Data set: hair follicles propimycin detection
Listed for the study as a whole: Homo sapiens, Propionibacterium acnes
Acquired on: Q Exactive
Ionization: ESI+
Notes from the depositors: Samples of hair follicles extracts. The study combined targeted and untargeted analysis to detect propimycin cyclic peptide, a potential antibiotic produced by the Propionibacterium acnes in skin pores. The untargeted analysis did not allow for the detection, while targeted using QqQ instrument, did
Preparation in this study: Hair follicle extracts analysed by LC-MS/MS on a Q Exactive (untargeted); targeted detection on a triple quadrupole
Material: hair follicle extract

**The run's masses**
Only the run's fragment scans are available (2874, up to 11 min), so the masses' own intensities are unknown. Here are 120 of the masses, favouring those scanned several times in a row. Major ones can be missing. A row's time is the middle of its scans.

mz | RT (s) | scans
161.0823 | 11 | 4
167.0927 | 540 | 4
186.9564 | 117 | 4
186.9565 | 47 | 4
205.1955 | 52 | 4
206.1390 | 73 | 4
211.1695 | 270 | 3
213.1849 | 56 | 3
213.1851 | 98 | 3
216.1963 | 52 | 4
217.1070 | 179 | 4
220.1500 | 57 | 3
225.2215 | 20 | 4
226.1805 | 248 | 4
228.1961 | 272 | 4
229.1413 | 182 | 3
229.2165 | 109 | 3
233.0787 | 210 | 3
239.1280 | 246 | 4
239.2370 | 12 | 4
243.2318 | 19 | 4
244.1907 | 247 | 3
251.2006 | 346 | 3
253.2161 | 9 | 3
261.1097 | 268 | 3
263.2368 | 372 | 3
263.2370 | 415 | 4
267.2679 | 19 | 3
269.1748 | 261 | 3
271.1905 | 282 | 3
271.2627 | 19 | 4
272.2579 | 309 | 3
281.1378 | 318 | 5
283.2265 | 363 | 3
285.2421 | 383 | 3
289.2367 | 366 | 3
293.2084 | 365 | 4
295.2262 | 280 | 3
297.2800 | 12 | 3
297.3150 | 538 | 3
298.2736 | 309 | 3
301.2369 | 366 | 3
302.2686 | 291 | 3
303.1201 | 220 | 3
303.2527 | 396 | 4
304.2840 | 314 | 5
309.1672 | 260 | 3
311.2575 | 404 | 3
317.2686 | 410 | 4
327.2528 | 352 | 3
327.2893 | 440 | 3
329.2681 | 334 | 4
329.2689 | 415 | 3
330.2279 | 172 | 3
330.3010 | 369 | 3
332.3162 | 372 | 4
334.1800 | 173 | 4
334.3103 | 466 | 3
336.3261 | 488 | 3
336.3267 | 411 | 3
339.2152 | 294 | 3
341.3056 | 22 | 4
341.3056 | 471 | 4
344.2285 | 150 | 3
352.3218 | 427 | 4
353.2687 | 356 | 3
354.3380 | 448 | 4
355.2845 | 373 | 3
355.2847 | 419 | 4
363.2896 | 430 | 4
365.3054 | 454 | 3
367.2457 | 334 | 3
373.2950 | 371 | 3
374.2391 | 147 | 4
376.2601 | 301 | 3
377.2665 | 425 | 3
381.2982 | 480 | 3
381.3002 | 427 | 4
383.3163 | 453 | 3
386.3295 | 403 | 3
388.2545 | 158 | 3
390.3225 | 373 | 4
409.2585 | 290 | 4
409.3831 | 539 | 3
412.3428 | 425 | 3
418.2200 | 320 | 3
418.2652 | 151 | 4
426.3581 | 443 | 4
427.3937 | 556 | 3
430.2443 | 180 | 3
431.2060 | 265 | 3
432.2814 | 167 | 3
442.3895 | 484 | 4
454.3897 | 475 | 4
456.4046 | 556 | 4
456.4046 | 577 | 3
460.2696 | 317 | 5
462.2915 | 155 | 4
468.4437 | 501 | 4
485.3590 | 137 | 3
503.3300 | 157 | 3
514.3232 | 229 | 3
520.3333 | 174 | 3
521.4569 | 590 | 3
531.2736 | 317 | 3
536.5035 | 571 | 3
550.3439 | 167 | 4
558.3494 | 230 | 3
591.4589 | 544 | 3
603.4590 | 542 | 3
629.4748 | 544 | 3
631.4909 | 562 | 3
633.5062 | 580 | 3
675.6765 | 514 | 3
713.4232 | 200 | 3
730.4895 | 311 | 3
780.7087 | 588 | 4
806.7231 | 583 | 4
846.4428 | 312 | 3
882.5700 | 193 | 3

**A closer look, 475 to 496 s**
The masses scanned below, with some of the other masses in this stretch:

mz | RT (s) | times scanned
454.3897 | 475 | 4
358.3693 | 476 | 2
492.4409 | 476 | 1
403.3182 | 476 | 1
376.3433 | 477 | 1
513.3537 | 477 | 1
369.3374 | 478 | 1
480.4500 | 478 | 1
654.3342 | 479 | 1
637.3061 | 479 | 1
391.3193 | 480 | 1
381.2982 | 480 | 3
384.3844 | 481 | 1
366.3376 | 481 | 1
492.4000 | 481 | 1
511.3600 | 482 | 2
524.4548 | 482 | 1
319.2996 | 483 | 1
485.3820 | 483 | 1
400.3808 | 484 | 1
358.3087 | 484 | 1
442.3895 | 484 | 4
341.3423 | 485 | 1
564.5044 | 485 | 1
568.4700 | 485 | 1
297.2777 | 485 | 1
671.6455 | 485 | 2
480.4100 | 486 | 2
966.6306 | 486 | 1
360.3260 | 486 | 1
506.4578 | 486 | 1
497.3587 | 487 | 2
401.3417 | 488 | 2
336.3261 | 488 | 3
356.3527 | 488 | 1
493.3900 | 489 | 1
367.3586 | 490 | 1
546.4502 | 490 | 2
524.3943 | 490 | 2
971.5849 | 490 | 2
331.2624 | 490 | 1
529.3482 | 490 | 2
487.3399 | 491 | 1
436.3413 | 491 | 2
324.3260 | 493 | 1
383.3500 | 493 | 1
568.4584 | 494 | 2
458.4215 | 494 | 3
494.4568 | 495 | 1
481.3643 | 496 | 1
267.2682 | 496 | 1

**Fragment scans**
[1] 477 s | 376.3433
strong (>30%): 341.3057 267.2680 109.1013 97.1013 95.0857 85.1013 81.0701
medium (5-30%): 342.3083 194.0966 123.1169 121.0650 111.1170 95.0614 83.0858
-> Tentative: MG 18:0 (C21H42O4, [M+NH4]+).
Fragment ions:
- m/z 341.3057 C21H41O3+ (loss of H2O + NH3)
- m/z 267.2680 C18H35O+
- m/z 111.1170 C8H15+
- m/z 109.1013 C8H13+
- m/z 97.1013 C7H13+
- m/z 95.0857 C7H11+
- m/z 85.1013 C6H13+
- m/z 83.0858 C6H11+
- m/z 81.0701 C6H9+

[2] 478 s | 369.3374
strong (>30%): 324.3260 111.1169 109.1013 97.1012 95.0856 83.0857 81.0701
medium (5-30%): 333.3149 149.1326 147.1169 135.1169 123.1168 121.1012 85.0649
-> The ion is C23H45O3+. Confidence 0.98.
Fragment ions:
- m/z 333.3149 C23H41O+ (loss of 2 H2O)
- m/z 147.1169 C11H15+
- m/z 111.1169 C8H15+
- m/z 109.1013 C8H13+
- m/z 97.1012 C7H13+
- m/z 95.0856 C7H11+
- m/z 85.0649 C5H9O+
- m/z 83.0857 C6H11+
- m/z 81.0701 C6H9+

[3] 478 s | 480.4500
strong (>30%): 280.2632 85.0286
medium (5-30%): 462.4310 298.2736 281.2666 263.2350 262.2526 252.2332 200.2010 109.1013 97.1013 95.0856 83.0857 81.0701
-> By mass alone: 109.1013 C8H13+, 97.1013 C7H13+, 95.0856 C7H11+, 85.0286 C4H5O2+, 83.0857 C6H11+, 81.0701 C6H9+.

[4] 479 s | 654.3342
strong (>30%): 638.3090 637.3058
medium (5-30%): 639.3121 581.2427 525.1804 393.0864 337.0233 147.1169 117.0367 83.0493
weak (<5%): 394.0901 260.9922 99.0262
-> Tentatively CC(C)(C)c1ccc(OP2(=O)OCC3(CO2)COP(=O)(Oc2ccc(C(C)(C)C)cc2C(C)(C)C)OC3)c(C(C)(C)C)c1 (C33H50O8P2, [M+NH4]+). Confidence 0.60.
Fragment ions:
- m/z 637.3058 C33H51O8P2+ (loss of NH3)
- m/z 581.2427 C29H43O8P2+ (loss of C4H11N)
- m/z 525.1804 C25H35O8P2+
- m/z 393.0864 C15H23O8P2+
- m/z 337.0233 C11H15O8P2+
- m/z 260.9922 C5H11O8P2+
- m/z 147.1169 C11H15+
- m/z 83.0493 C5H7O+
Ranked candidates for C33H50O8P2 [M+NH4]+:
- CC(C)(C)c1ccc(OP2(=O)OCC3(CO2)COP(=O)(Oc2ccc(C(C)(C)C)cc2C(C)(C)C)OC3)c(C(C)(C)C)c1, p=0.60
- not listed, p=0.40

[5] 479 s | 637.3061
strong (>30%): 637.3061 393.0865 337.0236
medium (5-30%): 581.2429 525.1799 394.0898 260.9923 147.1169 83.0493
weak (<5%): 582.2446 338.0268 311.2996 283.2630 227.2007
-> Appears at about the same time as scan 4, and together they fit one molecule, C33H50O8P2, as [M+NH4]+ there and [M+H]+ here. That would make the ion C33H51O8P2+.
Fragment ions:
- m/z 637.3061 C33H51O8P2+ precursor
- m/z 581.2429 C29H43O8P2+ (loss of C4H8)
- m/z 525.1799 C25H35O8P2+
- m/z 393.0865 C15H23O8P2+
- m/z 337.0236 C11H15O8P2+
- m/z 283.2630 C18H35O2+
- m/z 260.9923 C5H11O8P2+
- m/z 227.2007 C14H27O2+
- m/z 147.1169 C11H15+
- m/z 83.0493 C5H7O+
Ranked candidates for C33H50O8P2 [M+H]+:
- CC(C)(C)c1ccc(OP2(=O)OCC3(CO2)COP(=O)(Oc2ccc(C(C)(C)C)cc2C(C)(C)C)OC3)c(C(C)(C)C)c1, p=0.35
- not listed, p=0.65

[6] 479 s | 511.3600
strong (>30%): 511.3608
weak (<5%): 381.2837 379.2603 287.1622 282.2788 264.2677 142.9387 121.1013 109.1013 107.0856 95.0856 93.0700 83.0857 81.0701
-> By mass alone: 109.1013 C8H13+, 107.0856 C8H11+, 95.0856 C7H11+, 93.0700 C7H9+, 83.0857 C6H11+, 81.0701 C6H9+.

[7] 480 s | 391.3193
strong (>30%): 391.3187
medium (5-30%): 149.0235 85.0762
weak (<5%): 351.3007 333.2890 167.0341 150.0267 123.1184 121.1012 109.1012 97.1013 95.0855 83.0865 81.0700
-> The ion is C23H44NaO3+. This ion alone may not settle the call.

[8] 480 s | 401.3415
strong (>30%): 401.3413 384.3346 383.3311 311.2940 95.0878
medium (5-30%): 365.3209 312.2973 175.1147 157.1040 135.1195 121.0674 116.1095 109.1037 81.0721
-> The ion is C27H45O2+.

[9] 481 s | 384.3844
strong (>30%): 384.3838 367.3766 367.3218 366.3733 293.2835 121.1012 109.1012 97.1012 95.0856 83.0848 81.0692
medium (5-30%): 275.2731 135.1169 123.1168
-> Tentative composition C24H50NO2+. Confidence 0.80.
Fragment ions:
- m/z 384.3838 C24H50NO2+ precursor
- m/z 366.3733 C24H48NO+ (loss of H2O)
- m/z 109.1012 C8H13+
- m/z 97.1012 C7H13+
- m/z 95.0856 C7H11+
- m/z 83.0848 C6H11+
- m/z 81.0692 C6H9+

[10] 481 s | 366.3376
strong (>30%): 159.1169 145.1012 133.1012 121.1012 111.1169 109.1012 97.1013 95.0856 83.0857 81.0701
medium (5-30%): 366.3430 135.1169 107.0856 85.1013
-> Tentative composition C23H44NO2+. Confidence 0.61.
Fragment ions:
- m/z 159.1169 C12H15+
- m/z 145.1012 C11H13+
- m/z 133.1012 C10H13+
- m/z 111.1169 C8H15+
- m/z 109.1012 C8H13+
- m/z 107.0856 C8H11+
- m/z 97.1013 C7H13+
- m/z 95.0856 C7H11+
- m/z 85.1013 C6H13+
- m/z 83.0857 C6H11+
- m/z 81.0701 C6H9+

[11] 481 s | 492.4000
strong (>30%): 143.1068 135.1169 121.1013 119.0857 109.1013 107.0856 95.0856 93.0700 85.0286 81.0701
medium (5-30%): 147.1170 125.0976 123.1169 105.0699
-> By mass alone: 147.1170 C11H15+, 119.0857 C9H11+, 109.1013 C8H13+, 107.0856 C8H11+, 105.0699 C8H9+, 95.0856 C7H11+, 93.0700 C7H9+, 85.0286 C4H5O2+, 81.0701 C6H9+.

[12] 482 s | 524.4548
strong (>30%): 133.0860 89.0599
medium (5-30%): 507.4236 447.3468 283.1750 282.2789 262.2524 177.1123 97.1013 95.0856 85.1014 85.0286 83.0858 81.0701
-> The ion is C28H62NO7+. Confidence 1.00. Class: Organooxygen compounds.
Fragment ions:
- m/z 507.4236 C28H59O7+ (loss of NH3)
- m/z 283.1750 C12H27O7+
- m/z 282.2789 C18H36NO+
- m/z 262.2524 C18H32N+
- m/z 97.1013 C7H13+
- m/z 95.0856 C7H11+
- m/z 85.1014 C6H13+
- m/z 85.0286 C4H5O2+
- m/z 83.0858 C6H11+
- m/z 81.0701 C6H9+

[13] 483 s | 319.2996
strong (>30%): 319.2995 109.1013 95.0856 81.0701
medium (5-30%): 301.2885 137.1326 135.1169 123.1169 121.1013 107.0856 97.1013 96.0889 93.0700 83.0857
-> The ion is C22H39O+. Confidence 1.00.
Fragment ions:
- m/z 319.2995 C22H39O+ precursor
- m/z 301.2885 C22H37+ (loss of H2O)
- m/z 137.1326 C10H17+
- m/z 109.1013 C8H13+
- m/z 107.0856 C8H11+
- m/z 97.1013 C7H13+
- m/z 95.0856 C7H11+
- m/z 93.0700 C7H9+
- m/z 83.0857 C6H11+
- m/z 81.0701 C6H9+

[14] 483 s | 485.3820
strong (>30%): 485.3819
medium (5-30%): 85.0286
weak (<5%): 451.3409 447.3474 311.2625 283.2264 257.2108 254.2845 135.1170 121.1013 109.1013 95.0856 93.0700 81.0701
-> C26H54NaO6+; most likely C26H54O6 as [M+Na]+. No structure assigned. This ion alone may not settle the call. Confidence 0.82.
Fragment ions:
- m/z 485.3819 C26H54NaO6+ precursor
- m/z 257.2108 C15H29O3+
- m/z 109.1013 C8H13+
- m/z 95.0856 C7H11+
- m/z 93.0700 C7H9+
- m/z 85.0286 C4H5O2+
- m/z 81.0701 C6H9+

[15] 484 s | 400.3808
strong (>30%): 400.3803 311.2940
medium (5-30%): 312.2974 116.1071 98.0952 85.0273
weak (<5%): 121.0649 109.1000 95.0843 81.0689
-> Ranked ion formulas (unconfirmed): C24H50NO3+ 0.14.

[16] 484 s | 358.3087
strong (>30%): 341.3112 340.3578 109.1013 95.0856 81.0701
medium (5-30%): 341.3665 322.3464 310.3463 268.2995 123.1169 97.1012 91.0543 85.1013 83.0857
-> By mass alone: 109.1013 C8H13+, 97.1012 C7H13+, 95.0856 C7H11+, 91.0543 C7H7+, 85.1013 C6H13+, 83.0857 C6H11+, 81.0701 C6H9+. Commonly read as 91.0543 (benzyl or tropylium), though other structures fit.

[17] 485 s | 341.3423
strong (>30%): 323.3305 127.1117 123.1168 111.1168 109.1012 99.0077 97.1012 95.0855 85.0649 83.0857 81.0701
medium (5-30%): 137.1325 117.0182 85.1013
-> C22H45O2+; most likely C22H44O2 as [M+H]+. No structure assigned. Confidence 0.98.
Fragment ions:
- m/z 323.3305 C22H43O+ (loss of H2O)
- m/z 137.1325 C10H17+
- m/z 127.1117 C8H15O+
- m/z 111.1168 C8H15+
- m/z 109.1012 C8H13+
- m/z 97.1012 C7H13+
- m/z 95.0855 C7H11+
- m/z 85.1013 C6H13+
- m/z 85.0649 C5H9O+
- m/z 83.0857 C6H11+
- m/z 81.0701 C6H9+

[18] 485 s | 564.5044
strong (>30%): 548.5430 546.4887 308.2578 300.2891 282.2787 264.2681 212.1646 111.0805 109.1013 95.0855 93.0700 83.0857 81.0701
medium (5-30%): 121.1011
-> By mass alone: 109.1013 C8H13+, 95.0855 C7H11+, 93.0700 C7H9+, 83.0857 C6H11+, 81.0701 C6H9+.

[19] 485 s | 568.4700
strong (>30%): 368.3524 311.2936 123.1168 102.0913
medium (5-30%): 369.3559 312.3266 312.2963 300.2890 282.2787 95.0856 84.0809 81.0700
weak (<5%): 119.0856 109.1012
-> By mass alone: 95.0856 C7H11+, 84.0809 C5H10N+, 81.0700 C6H9+. Ranked ion formulas (unconfirmed): C37H62NO3+ 0.19.

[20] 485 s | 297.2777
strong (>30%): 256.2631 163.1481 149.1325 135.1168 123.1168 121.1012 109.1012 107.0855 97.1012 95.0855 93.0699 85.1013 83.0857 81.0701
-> The ion is C19H37O2+. Confidence 1.00.
Fragment ions:
- m/z 163.1481 C12H19+
- m/z 109.1012 C8H13+
- m/z 107.0855 C8H11+
- m/z 97.1012 C7H13+
- m/z 95.0855 C7H11+
- m/z 93.0699 C7H9+
- m/z 85.1013 C6H13+
- m/z 83.0857 C6H11+
- m/z 81.0701 C6H9+

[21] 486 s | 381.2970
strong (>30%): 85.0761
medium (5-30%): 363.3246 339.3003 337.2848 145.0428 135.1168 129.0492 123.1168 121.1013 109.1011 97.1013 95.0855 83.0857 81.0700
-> Appears at about the same time as scan 1, and the two masses fit one molecule, C21H42O4, as [M+NH4]+ there and [M+Na]+ here. So this ion is probably C21H42NaO4+.

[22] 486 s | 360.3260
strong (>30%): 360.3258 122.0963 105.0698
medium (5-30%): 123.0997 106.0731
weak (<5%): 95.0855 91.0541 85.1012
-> C24H42NO+; most likely C24H41NO as [M+H]+. No structure assigned. Confidence 0.98.
Fragment ions:
- m/z 360.3258 C24H42NO+ precursor
- m/z 122.0963 C8H12N+
- m/z 105.0698 C8H9+
- m/z 95.0855 C7H11+
- m/z 85.1012 C6H13+

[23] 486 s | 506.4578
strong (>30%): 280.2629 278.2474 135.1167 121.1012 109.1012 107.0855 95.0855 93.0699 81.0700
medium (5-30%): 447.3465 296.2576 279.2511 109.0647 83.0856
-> Tentative composition C32H60NO3+. Confidence 0.53.
Fragment ions:
- m/z 296.2576 C18H34NO2+
- m/z 280.2629 C18H34NO+
- m/z 278.2474 C18H32NO+
- m/z 109.1012 C8H13+
- m/z 109.0647 C7H9O+
- m/z 107.0855 C8H11+
- m/z 95.0855 C7H11+
- m/z 93.0699 C7H9+
- m/z 83.0856 C6H11+
- m/z 81.0700 C6H9+

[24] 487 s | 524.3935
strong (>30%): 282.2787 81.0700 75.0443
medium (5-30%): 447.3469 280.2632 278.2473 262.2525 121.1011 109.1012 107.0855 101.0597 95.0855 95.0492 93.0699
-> The ion is C30H54NO6+. This ion alone may not settle the call. Confidence 0.93.
Fragment ions:
- m/z 447.3469 C28H47O4+ (loss of C2H7NO2)
- m/z 282.2787 C18H36NO+
- m/z 280.2632 C18H34NO+
- m/z 278.2473 C18H32NO+
- m/z 262.2525 C18H32N+
- m/z 109.1012 C8H13+
- m/z 107.0855 C8H11+
- m/z 101.0597 C5H9O2+
- m/z 95.0855 C7H11+
- m/z 95.0492 C6H7O+
- m/z 93.0699 C7H9+
- m/z 81.0700 C6H9+
- m/z 75.0443 C3H7O2+

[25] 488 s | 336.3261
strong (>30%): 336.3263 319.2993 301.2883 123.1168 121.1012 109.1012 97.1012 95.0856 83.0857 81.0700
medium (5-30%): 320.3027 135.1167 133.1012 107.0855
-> The ion is C22H42NO+. Confidence 0.99.
Fragment ions:
- m/z 336.3263 C22H42NO+ precursor
- m/z 319.2993 C22H39O+ (loss of NH3)
- m/z 301.2883 C22H37+ (loss of H2O + NH3)
- m/z 133.1012 C10H13+
- m/z 109.1012 C8H13+
- m/z 107.0855 C8H11+
- m/z 97.1012 C7H13+
- m/z 95.0856 C7H11+
- m/z 83.0857 C6H11+
- m/z 81.0700 C6H9+

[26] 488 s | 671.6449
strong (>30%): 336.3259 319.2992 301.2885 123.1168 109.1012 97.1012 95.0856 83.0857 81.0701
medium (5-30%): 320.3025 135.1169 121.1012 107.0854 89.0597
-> Tentative composition C44H83N2O2+. This ion alone may not settle the call. Confidence 0.55.
Fragment ions:
- m/z 336.3259 C22H42NO+
- m/z 319.2992 C22H39O+
- m/z 301.2885 C22H37+
- m/z 109.1012 C8H13+
- m/z 107.0854 C8H11+
- m/z 97.1012 C7H13+
- m/z 95.0856 C7H11+
- m/z 83.0857 C6H11+
- m/z 81.0701 C6H9+

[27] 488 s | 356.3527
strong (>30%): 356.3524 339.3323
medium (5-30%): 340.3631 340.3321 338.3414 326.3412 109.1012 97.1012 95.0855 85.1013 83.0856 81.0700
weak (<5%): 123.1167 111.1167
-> C22H46NO2+; most likely C22H45NO2 as [M+H]+. No structure assigned. Confidence 0.91.
Fragment ions:
- m/z 356.3524 C22H46NO2+ precursor
- m/z 338.3414 C22H44NO+ (loss of H2O)
- m/z 326.3412 C21H44NO+ (loss of CH2O)
- m/z 111.1167 C8H15+
- m/z 109.1012 C8H13+
- m/z 97.1012 C7H13+
- m/z 95.0855 C7H11+
- m/z 85.1013 C6H13+
- m/z 83.0856 C6H11+
- m/z 81.0700 C6H9+

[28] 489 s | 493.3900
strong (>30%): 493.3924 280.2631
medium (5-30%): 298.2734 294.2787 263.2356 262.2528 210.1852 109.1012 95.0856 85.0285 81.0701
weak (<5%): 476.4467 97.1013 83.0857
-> By mass alone: 109.1012 C8H13+, 97.1013 C7H13+, 95.0856 C7H11+, 85.0285 C4H5O2+, 83.0857 C6H11+, 81.0701 C6H9+.

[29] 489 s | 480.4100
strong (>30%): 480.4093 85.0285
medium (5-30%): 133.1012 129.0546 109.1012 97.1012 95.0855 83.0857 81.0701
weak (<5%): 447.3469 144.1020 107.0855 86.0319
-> By mass alone: 133.1012 C10H13+, 109.1012 C8H13+, 97.1012 C7H13+, 95.0855 C7H11+, 85.0285 C4H5O2+, 83.0857 C6H11+, 81.0701 C6H9+.

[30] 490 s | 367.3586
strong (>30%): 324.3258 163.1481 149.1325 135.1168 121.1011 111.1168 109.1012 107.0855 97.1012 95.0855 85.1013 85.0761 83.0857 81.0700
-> The ion is C24H47O2+. Confidence 0.99.
Fragment ions:
- m/z 163.1481 C12H19+
- m/z 111.1168 C8H15+
- m/z 109.1012 C8H13+
- m/z 107.0855 C8H11+
- m/z 97.1012 C7H13+
- m/z 95.0855 C7H11+
- m/z 85.1013 C6H13+
- m/z 83.0857 C6H11+
- m/z 81.0700 C6H9+

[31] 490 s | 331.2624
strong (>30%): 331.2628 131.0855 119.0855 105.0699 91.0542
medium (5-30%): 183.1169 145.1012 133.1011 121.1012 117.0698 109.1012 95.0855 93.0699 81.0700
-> C22H35O2+; most likely C22H34O2 as [M+H]+. No structure assigned. Confidence 0.81. Class: Fatty Acyls.
Fragment ions:
- m/z 331.2628 C22H35O2+ precursor
- m/z 145.1012 C11H13+
- m/z 133.1011 C10H13+
- m/z 131.0855 C10H11+
- m/z 119.0855 C9H11+
- m/z 117.0698 C9H9+
- m/z 109.1012 C8H13+
- m/z 105.0699 C8H9+
- m/z 95.0855 C7H11+
- m/z 93.0699 C7H9+
- m/z 91.0542 C7H7+
- m/z 81.0700 C6H9+

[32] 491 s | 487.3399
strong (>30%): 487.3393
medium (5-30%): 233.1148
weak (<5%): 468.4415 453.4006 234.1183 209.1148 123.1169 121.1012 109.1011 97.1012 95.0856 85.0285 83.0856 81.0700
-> By mass alone: 109.1011 C8H13+, 97.1012 C7H13+, 95.0856 C7H11+, 85.0285 C4H5O2+, 83.0856 C6H11+, 81.0700 C6H9+.

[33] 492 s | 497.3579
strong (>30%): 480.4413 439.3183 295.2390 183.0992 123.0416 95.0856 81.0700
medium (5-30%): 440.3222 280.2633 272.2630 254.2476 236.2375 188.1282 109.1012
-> Tentative composition C30H50NaO4+. This ion alone may not settle the call. Confidence 0.68.
Fragment ions:
- m/z 183.0992 C8H16NaO3+
- m/z 123.0416 C5H8NaO2+
- m/z 109.1012 C8H13+
- m/z 95.0856 C7H11+
- m/z 81.0700 C6H9+

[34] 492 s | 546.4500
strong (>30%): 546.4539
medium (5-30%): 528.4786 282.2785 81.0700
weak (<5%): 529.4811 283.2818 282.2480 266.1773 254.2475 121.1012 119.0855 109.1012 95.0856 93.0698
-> By mass alone: 119.0855 C9H11+, 109.1012 C8H13+, 95.0856 C7H11+, 93.0698 C7H9+, 81.0700 C6H9+.

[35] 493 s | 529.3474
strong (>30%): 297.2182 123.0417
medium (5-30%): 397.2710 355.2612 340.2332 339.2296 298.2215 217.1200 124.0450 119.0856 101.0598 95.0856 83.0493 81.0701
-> C30H50NaO6+; most likely C30H50O6 as [M+Na]+. No structure assigned. Confidence 0.95.
Fragment ions:
- m/z 397.2710 C24H38NaO3+
- m/z 355.2612 C22H36NaO2+
- m/z 339.2296 C21H32NaO2+
- m/z 297.2182 C19H30NaO+
- m/z 217.1200 C12H18NaO2+
- m/z 123.0417 C5H8NaO2+
- m/z 119.0856 C9H11+
- m/z 101.0598 C5H9O2+
- m/z 95.0856 C7H11+
- m/z 83.0493 C5H7O+
- m/z 81.0701 C6H9+

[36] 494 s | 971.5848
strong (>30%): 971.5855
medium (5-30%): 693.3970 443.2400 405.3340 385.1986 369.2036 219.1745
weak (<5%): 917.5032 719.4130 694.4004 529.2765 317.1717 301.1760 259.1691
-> No annotation.

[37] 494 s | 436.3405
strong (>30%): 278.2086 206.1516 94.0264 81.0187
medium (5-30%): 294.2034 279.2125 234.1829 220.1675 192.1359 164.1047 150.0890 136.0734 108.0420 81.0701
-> By mass alone: 81.0701 C6H9+.

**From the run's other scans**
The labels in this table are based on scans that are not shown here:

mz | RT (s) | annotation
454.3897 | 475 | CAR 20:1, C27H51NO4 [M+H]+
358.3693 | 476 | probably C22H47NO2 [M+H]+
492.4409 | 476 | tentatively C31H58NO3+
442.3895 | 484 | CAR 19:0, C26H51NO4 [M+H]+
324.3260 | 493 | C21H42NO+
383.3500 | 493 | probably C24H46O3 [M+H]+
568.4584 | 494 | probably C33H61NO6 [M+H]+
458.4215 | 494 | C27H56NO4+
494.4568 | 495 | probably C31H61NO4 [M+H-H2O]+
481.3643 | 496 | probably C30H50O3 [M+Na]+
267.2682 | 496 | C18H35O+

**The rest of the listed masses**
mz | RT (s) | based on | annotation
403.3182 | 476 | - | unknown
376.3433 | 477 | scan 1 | tentatively MG 18:0 or an isomer, C21H42O4 [M+NH4]+
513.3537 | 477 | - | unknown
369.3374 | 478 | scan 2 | C23H45O3+
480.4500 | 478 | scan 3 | unknown
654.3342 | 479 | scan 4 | tentatively CC(C)(C)c1ccc(OP2(=O)OCC3(CO2)COP(=O)(Oc2ccc(C(C)(C)C)cc2C(C)(C)C)OC3)c(C(C)(C)C)c1, C33H50O8P2 [M+NH4]+, usually a lab contaminant
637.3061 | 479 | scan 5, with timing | probably [M+H]+ of the molecule that gives 654.3342 (C33H50O8P2), usually a lab contaminant
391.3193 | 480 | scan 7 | probably C23H44NaO3+
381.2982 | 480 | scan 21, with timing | probably [M+Na]+ of the molecule that gives 376.3433 (tentatively MG 18:0 or an isomer)
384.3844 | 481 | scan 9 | tentatively C24H50NO2+
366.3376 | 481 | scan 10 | tentatively C23H44NO2+
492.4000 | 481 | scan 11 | unknown
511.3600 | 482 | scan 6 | unknown
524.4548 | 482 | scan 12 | C28H62NO7+
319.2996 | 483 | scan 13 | C22H39O+
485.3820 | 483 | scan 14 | probably C26H54O6 [M+Na]+
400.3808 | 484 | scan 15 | unknown
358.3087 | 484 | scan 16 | unknown
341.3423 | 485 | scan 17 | probably C22H44O2 [M+H]+
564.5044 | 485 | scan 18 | unknown
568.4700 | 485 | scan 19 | unknown
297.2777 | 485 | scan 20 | C19H37O2+
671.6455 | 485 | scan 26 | tentatively C44H83N2O2+
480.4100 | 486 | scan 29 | unknown
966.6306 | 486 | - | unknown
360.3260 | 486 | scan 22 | probably C24H41NO [M+H]+
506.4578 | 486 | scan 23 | tentatively C32H60NO3+
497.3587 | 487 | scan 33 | tentatively C30H50NaO4+
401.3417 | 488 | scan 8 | probably C27H45O2+
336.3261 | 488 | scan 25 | C22H42NO+
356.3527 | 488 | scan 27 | probably C22H45NO2 [M+H]+
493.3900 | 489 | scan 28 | unknown
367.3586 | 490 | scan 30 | C24H47O2+
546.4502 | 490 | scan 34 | unknown
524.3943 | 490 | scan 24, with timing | probably [M+NH4]+ of the molecule that gives 529.3482 (C30H50O6)
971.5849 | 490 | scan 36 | unknown
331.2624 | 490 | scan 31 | probably C22H34O2 [M+H]+
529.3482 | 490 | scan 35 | probably C30H50O6 [M+Na]+
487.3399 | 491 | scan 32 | unknown
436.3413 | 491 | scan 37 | unknown

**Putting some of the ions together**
- At 477 s, 2 masses probably come from one molecule, tentatively MG 18:0 or an isomer (C21H42O4): 376.3433 [M+NH4]+ and 381.2982 [M+Na]+.
- At 479 s, 2 masses probably come from one molecule, tentatively CC(C)(C)c1ccc(OP2(=O)OCC3(CO2)COP(=O)(Oc2ccc(C(C)(C)C)cc2C(C)(C)C)OC3)c(C(C)(C)C)c1 (C33H50O8P2), usually a lab contaminant: 654.3342 [M+NH4]+ and 637.3061 [M+H]+.
- At 490 s, 2 masses probably come from one molecule, C30H50O6: 529.3482 [M+Na]+ and 524.3943 [M+NH4]+.